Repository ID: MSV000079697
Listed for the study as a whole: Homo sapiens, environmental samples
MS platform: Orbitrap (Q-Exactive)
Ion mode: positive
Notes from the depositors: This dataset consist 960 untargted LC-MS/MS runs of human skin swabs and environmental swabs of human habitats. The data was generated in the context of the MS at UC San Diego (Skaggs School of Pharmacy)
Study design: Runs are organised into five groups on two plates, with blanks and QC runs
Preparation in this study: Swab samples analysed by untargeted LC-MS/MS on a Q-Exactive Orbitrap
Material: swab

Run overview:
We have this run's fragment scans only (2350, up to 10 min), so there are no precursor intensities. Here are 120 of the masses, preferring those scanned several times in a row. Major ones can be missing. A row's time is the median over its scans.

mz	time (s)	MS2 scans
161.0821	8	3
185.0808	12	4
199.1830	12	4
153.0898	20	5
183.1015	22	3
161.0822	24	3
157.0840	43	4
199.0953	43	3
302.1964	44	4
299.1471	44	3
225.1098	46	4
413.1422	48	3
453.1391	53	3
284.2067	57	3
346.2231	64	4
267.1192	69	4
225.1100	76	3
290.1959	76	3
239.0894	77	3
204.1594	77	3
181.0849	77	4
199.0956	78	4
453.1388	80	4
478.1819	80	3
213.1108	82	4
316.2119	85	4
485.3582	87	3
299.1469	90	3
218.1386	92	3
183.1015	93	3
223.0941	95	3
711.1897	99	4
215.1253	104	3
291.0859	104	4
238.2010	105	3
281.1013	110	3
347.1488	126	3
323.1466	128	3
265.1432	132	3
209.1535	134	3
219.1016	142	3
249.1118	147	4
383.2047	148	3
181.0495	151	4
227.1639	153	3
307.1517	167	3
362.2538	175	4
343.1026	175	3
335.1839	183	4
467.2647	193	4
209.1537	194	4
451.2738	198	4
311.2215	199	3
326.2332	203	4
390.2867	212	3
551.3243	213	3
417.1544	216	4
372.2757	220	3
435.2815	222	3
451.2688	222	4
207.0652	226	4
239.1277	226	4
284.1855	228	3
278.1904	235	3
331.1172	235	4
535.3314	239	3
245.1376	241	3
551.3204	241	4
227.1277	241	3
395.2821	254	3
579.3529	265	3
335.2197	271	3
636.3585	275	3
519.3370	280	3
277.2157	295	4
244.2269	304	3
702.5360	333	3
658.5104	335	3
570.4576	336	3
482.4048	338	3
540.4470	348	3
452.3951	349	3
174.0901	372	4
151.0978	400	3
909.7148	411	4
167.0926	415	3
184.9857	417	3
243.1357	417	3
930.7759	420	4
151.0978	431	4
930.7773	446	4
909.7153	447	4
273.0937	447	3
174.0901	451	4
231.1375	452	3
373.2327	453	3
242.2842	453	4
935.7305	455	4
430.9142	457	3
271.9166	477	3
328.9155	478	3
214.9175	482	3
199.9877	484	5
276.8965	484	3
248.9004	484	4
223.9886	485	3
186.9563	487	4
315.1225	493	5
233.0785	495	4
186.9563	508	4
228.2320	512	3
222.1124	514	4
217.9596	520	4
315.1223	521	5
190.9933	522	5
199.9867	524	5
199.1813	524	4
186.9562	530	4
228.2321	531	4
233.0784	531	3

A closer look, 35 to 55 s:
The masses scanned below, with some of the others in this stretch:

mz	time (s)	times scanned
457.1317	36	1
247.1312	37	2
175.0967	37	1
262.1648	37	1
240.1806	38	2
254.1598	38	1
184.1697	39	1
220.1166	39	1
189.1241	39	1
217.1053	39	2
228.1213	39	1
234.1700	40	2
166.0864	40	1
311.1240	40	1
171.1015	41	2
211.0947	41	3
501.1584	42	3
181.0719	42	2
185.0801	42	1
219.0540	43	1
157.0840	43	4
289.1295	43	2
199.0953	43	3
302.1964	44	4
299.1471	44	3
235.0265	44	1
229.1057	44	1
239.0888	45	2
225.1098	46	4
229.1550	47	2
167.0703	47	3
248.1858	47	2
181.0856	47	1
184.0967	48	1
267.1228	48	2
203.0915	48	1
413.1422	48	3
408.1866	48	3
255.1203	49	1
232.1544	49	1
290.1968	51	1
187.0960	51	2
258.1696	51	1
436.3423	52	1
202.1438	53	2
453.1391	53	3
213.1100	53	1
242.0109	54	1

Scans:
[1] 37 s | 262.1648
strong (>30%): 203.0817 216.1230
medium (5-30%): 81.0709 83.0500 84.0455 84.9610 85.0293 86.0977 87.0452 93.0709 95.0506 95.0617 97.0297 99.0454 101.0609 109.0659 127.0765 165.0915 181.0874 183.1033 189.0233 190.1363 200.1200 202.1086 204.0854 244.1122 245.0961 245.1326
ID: Tentative composition C12H24NO5+. This scan alone may not settle the call.

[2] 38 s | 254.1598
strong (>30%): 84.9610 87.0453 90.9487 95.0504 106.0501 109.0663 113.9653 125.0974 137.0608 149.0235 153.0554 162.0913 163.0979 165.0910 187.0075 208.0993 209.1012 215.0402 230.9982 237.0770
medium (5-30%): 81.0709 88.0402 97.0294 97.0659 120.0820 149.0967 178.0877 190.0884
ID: Composition C10H24NO6+; not identified further. This scan alone may not settle the call.

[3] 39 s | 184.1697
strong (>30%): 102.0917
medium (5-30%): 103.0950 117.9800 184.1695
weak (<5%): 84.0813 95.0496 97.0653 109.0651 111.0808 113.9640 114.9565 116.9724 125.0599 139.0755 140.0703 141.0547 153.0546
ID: Likely formula C11H21NO ([M+H]+, ion C11H22NO+). Confidence 0.75.
Peak assignments: 102.0917 C5H12NO+ (C6H10 lost); 184.1695 C11H22NO+ (precursor)

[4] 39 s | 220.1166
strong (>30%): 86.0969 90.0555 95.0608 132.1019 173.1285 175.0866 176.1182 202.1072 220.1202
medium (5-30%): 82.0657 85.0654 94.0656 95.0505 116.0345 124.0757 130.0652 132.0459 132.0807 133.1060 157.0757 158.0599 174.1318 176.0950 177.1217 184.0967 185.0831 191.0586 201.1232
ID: Tentative composition C9H18NO5+.

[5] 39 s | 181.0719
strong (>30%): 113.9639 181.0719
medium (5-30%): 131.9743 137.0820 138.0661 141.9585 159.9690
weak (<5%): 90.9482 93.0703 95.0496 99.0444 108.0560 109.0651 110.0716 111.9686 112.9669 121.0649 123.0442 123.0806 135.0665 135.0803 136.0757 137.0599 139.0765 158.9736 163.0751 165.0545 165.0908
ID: Tentative composition C7H9N4O2+.

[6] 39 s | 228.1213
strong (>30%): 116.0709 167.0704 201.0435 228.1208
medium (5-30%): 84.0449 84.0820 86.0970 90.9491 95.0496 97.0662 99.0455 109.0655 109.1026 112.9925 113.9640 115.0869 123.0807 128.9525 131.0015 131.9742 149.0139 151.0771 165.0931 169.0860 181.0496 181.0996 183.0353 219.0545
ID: Small ions: 116.0709 C5H10NO2+, 86.0970 C5H12N+. Commonly read as 86.0970 (leucine or isoleucine immonium), though other structures fit.

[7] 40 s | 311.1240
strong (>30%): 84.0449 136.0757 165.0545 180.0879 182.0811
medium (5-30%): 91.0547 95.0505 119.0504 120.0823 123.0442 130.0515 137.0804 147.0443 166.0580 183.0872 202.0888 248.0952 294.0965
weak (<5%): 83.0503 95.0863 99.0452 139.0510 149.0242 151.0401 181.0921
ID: [M+H]+ of C14H18N2O6, probably Glutamyltyrosine, NC(CCC(=O)NC(Cc1ccc(O)cc1)C(=O)O)C(=O)O. Confidence 0.86. Class: Carboxylic acids and derivatives.
Possible structures for C14H18N2O6 [M+H]+ (probability): Glutamyltyrosine, NC(CCC(=O)NC(Cc1ccc(O)cc1)C(=O)O)C(=O)O (86%); not listed (14%)
Peak assignments: 84.0449 C4H6NO+; 91.0547 C7H7+ benzyl/tropylium; 123.0442 C7H7O2+; 136.0757 C8H10NO+ tyrosine immonium; 147.0443 C9H7O2+; 165.0545 C9H9O3+; 180.0879 C6H14NO5+; 182.0811 C9H12NO3+

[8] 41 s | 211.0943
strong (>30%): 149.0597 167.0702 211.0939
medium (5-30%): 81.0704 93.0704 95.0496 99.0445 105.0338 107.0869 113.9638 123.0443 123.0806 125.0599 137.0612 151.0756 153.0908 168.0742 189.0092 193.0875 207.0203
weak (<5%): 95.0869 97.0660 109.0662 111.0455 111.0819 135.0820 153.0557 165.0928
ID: Tentative composition C9H16NaO4+. This scan alone may not settle the call.

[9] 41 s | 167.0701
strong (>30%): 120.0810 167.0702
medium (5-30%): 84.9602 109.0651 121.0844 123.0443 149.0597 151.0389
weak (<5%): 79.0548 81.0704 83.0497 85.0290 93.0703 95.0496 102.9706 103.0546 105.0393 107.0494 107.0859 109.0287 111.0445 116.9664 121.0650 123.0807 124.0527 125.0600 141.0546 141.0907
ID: Small ions: 123.0443 C7H7O2+, 109.0651 C7H9O+, 107.0494 C7H7O+.

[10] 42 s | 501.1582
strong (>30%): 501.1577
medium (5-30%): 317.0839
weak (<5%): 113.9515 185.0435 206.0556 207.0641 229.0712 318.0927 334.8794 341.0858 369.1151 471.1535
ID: Tentatively COc1cc(OC)c(OC2OC(COC3OCC(O)(CO)C3O)C(O)C(O)C2O)c(OC)c1 or a related isomer (C20H30O13, [M+Na]+). Confidence 0.50. Class: Organooxygen compounds.
Peak assignments: 206.0556 C9H11NaO4+•; 207.0641 C9H12NaO4+; 229.0712 C10H13O6+; 317.0839 C11H18NaO9+; 341.0858 C13H18NaO9+; 369.1151 C15H22NaO9+; 501.1577 C20H30NaO13+ (precursor)

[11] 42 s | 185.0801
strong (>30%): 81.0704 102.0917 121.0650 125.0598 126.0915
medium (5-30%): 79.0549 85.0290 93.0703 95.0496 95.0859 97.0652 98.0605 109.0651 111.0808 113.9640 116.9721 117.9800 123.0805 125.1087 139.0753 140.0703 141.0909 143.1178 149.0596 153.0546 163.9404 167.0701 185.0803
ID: Likely formula C9H12O4 ([M+H]+, ion C9H13O4+). Confidence 0.76.
Possible structures for C9H12O4 [M+H]+ (probability): Vanylglycol, COc1cc(C(O)CO)ccc1O (15%); not listed (85%)
Peak assignments: 79.0549 C6H7+; 81.0704 C6H9+; 85.0290 C4H5O2+; 93.0703 C7H9+ (C2H4O4 lost); 95.0496 C6H7O+ (C3H6O3 lost); 95.0859 C7H11+ (C2H2O4 lost); 97.0652 C6H9O+ (C3H4O3 lost); 109.0651 C7H9O+ (C2H4O3 lost); 111.0808 C7H11O+ (C2H2O3 lost); 121.0650 C8H9O+ (CH2O2 + H2O lost); 125.0598 C7H9O2+ (C2H4O2 lost); 139.0753 C8H11O2+ (CH2O2 lost); 141.0909 C8H13O2+ (CO2 lost); 149.0596 C9H9O2+ (2 H2O lost); 153.0546 C8H9O3+ (CH4O lost); 167.0701 C9H11O3+ (H2O lost); 185.0803 C9H13O4+ (precursor)

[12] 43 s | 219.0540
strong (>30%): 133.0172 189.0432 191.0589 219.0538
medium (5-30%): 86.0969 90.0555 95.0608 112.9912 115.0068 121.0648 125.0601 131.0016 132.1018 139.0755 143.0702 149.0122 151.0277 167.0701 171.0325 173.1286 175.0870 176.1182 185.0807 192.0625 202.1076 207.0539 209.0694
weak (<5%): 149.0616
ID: Probably not a sample metabolite as such: iron adduct ion, FeC5H15N4O2+. This scan alone may not settle the call. Confidence 0.87.

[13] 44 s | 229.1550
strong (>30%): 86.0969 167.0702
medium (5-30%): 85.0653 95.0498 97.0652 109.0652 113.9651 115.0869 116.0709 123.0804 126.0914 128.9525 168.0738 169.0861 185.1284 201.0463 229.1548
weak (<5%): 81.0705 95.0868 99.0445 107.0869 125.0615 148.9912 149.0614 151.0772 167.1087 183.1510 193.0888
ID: Likely formula C11H20N2O3 ([M+H]+, ion C11H21N2O3+). Confidence 0.94. Class: Carboxylic acids and derivatives.
Possible structures for C11H20N2O3 [M+H]+ (probability): Leucylproline, CC(C)CC(N)C(=O)N1CCCC1C(=O)O (9%); H-Ile-Pro-OH, CCC(C)C(N)C(=O)N1CCCC1C(=O)O (3%); not listed (88%)
Peak assignments: 81.0705 C6H9+; 85.0653 C5H9O+; 86.0969 C5H12N+; 95.0498 C6H7O+; 97.0652 C6H9O+; 99.0445 C5H7O2+; 109.0652 C7H9O+; 115.0869 C5H11N2O+; 116.0709 C5H10NO2+; 126.0914 C7H12NO+; 169.0861 C9H13O3+ (C2H8N2 lost); 185.1284 C9H17N2O2+ (C2H4O lost); 229.1548 C11H21N2O3+ (precursor)

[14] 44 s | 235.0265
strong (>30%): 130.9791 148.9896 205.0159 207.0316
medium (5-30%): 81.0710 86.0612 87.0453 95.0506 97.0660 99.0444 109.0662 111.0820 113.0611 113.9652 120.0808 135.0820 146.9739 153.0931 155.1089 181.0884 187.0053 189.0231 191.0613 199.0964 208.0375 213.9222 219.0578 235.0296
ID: Probably not a sample metabolite as such: iron adduct ion, FeC7H15O5+. Confidence 0.87.

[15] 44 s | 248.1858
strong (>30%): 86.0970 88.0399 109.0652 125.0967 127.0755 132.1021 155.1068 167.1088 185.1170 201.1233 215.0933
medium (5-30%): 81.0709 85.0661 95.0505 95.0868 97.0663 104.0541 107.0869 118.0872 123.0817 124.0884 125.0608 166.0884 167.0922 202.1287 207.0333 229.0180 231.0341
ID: Tentative composition C12H26NO4+. Confidence 0.78.
Peak assignments: 81.0709 C6H9+; 109.0652 C7H9O+; 125.0608 C7H9O2+; 127.0755 C7H11O2+; 155.1068 C9H15O2+; 185.1170 C10H17O3+

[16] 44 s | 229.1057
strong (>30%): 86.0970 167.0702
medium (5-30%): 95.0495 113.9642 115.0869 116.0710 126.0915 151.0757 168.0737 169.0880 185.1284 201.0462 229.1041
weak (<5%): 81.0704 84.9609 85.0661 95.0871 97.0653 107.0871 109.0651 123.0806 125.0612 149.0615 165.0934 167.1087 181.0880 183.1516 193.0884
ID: Small ions: 126.0915 C7H12NO+, 95.0495 C6H7O+, 86.0970 C5H12N+. Commonly read as 86.0970 (leucine or isoleucine immonium), though other structures fit.

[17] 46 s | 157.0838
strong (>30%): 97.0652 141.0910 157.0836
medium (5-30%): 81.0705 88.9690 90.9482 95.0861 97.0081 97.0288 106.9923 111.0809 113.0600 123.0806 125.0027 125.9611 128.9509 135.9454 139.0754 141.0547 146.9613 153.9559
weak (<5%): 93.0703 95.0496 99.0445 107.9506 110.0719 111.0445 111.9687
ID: Tentative composition C6H14NaO3+. The call may need more than this one scan.

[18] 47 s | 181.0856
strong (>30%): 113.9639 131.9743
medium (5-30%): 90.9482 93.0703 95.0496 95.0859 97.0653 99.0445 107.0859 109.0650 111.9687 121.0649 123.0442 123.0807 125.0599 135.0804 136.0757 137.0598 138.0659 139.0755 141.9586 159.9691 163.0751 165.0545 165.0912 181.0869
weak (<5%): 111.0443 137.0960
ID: Tentative composition C10H13O3+.

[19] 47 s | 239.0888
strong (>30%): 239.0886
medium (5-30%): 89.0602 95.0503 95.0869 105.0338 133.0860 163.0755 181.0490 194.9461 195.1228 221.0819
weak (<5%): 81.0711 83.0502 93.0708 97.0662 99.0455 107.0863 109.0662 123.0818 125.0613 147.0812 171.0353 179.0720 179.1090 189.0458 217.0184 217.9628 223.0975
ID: Composition C10H16NaO5+; not identified further. This scan alone may not settle the call.

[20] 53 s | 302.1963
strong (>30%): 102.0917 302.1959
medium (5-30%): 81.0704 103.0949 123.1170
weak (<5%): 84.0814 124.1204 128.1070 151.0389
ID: [M+H]+ of C15H27NO5; best candidate, uncertain: CC1(C)CC(OC(=O)CCC(=O)O)CC(C)(C)N1CCO. Confidence 0.66.
Possible structures for C15H27NO5 [M+H]+ (probability): CC1(C)CC(OC(=O)CCC(=O)O)CC(C)(C)N1CCO (66%); CC1(C)CC(O)CC(C)(C)N1CCOC(=O)CCC(=O)O (5%); CCON1C(C)(C)CC(OC(=O)CCC(=O)O)CC1(C)C (4%); CC(O)N1C(C)(C)CC(OC(=O)CCC(=O)O)CC1(C)C (3%); not listed (22%)
Peak assignments: 81.0704 C6H9+; 102.0917 C5H12NO+; 123.1170 C9H15+; 302.1959 C15H28NO5+ (precursor)

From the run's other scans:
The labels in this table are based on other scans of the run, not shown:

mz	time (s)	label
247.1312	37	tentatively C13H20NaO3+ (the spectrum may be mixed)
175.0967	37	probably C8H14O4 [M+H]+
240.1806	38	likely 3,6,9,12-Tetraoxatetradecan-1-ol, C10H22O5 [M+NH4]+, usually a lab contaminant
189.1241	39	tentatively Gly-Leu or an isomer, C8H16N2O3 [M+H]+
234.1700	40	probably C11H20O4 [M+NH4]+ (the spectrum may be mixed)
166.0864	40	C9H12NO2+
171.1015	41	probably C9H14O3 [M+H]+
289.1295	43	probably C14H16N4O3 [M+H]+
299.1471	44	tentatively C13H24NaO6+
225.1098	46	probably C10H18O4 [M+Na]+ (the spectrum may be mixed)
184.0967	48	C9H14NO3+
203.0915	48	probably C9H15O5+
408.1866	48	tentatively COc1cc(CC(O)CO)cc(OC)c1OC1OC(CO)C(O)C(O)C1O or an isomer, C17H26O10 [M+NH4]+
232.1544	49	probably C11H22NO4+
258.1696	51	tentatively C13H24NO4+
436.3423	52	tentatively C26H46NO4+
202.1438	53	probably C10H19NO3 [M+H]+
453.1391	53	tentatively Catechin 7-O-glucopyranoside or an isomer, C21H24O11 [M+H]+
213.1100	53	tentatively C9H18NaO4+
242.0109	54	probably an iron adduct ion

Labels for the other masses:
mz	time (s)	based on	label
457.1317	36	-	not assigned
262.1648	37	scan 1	tentatively C12H24NO5+
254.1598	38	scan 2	probably C10H24NO6+
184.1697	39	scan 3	probably C11H21NO [M+H]+
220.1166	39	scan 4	tentatively C9H18NO5+
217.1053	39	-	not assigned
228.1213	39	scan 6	not assigned
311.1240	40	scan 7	likely Glutamyltyrosine, C14H18N2O6 [M+H]+
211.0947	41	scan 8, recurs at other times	tentatively C9H16NaO4+ (perhaps background, or a peak's tail)
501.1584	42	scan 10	tentatively COc1cc(OC)c(OC2OC(COC3OCC(O)(CO)C3O)C(O)C(O)C2O)c(OC)c1 or an isomer, C20H30O13 [M+Na]+
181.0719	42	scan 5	tentatively C7H9N4O2+
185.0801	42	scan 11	probably C9H12O4 [M+H]+
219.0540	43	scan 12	probably an iron adduct ion
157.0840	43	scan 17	tentatively C6H14NaO3+
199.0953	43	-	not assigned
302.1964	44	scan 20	tentatively CC1(C)CC(OC(=O)CCC(=O)O)CC(C)(C)N1CCO, C15H27NO5 [M+H]+, usually a lab contaminant
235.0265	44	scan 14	probably an iron adduct ion
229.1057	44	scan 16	not assigned
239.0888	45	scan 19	probably C10H16NaO5+
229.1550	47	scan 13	probably C11H20N2O3 [M+H]+
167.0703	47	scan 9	not assigned
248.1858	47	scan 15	tentatively C12H26NO4+
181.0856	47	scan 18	tentatively C10H13O3+
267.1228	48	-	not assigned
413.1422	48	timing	probably [M+Na]+ of the molecule that gives 408.1866 (tentatively COc1cc(CC(O)CO)cc(OC)c1OC1OC(CO)C(O)C(O)C1O or an isomer)
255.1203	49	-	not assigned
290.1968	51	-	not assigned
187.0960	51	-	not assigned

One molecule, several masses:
- At 48 s, 2 masses probably come from one molecule, tentatively COc1cc(CC(O)CO)cc(OC)c1OC1OC(CO)C(O)C(O)C1O or an isomer (C17H26O10): 408.1866 [M+NH4]+ and 413.1422 [M+Na]+.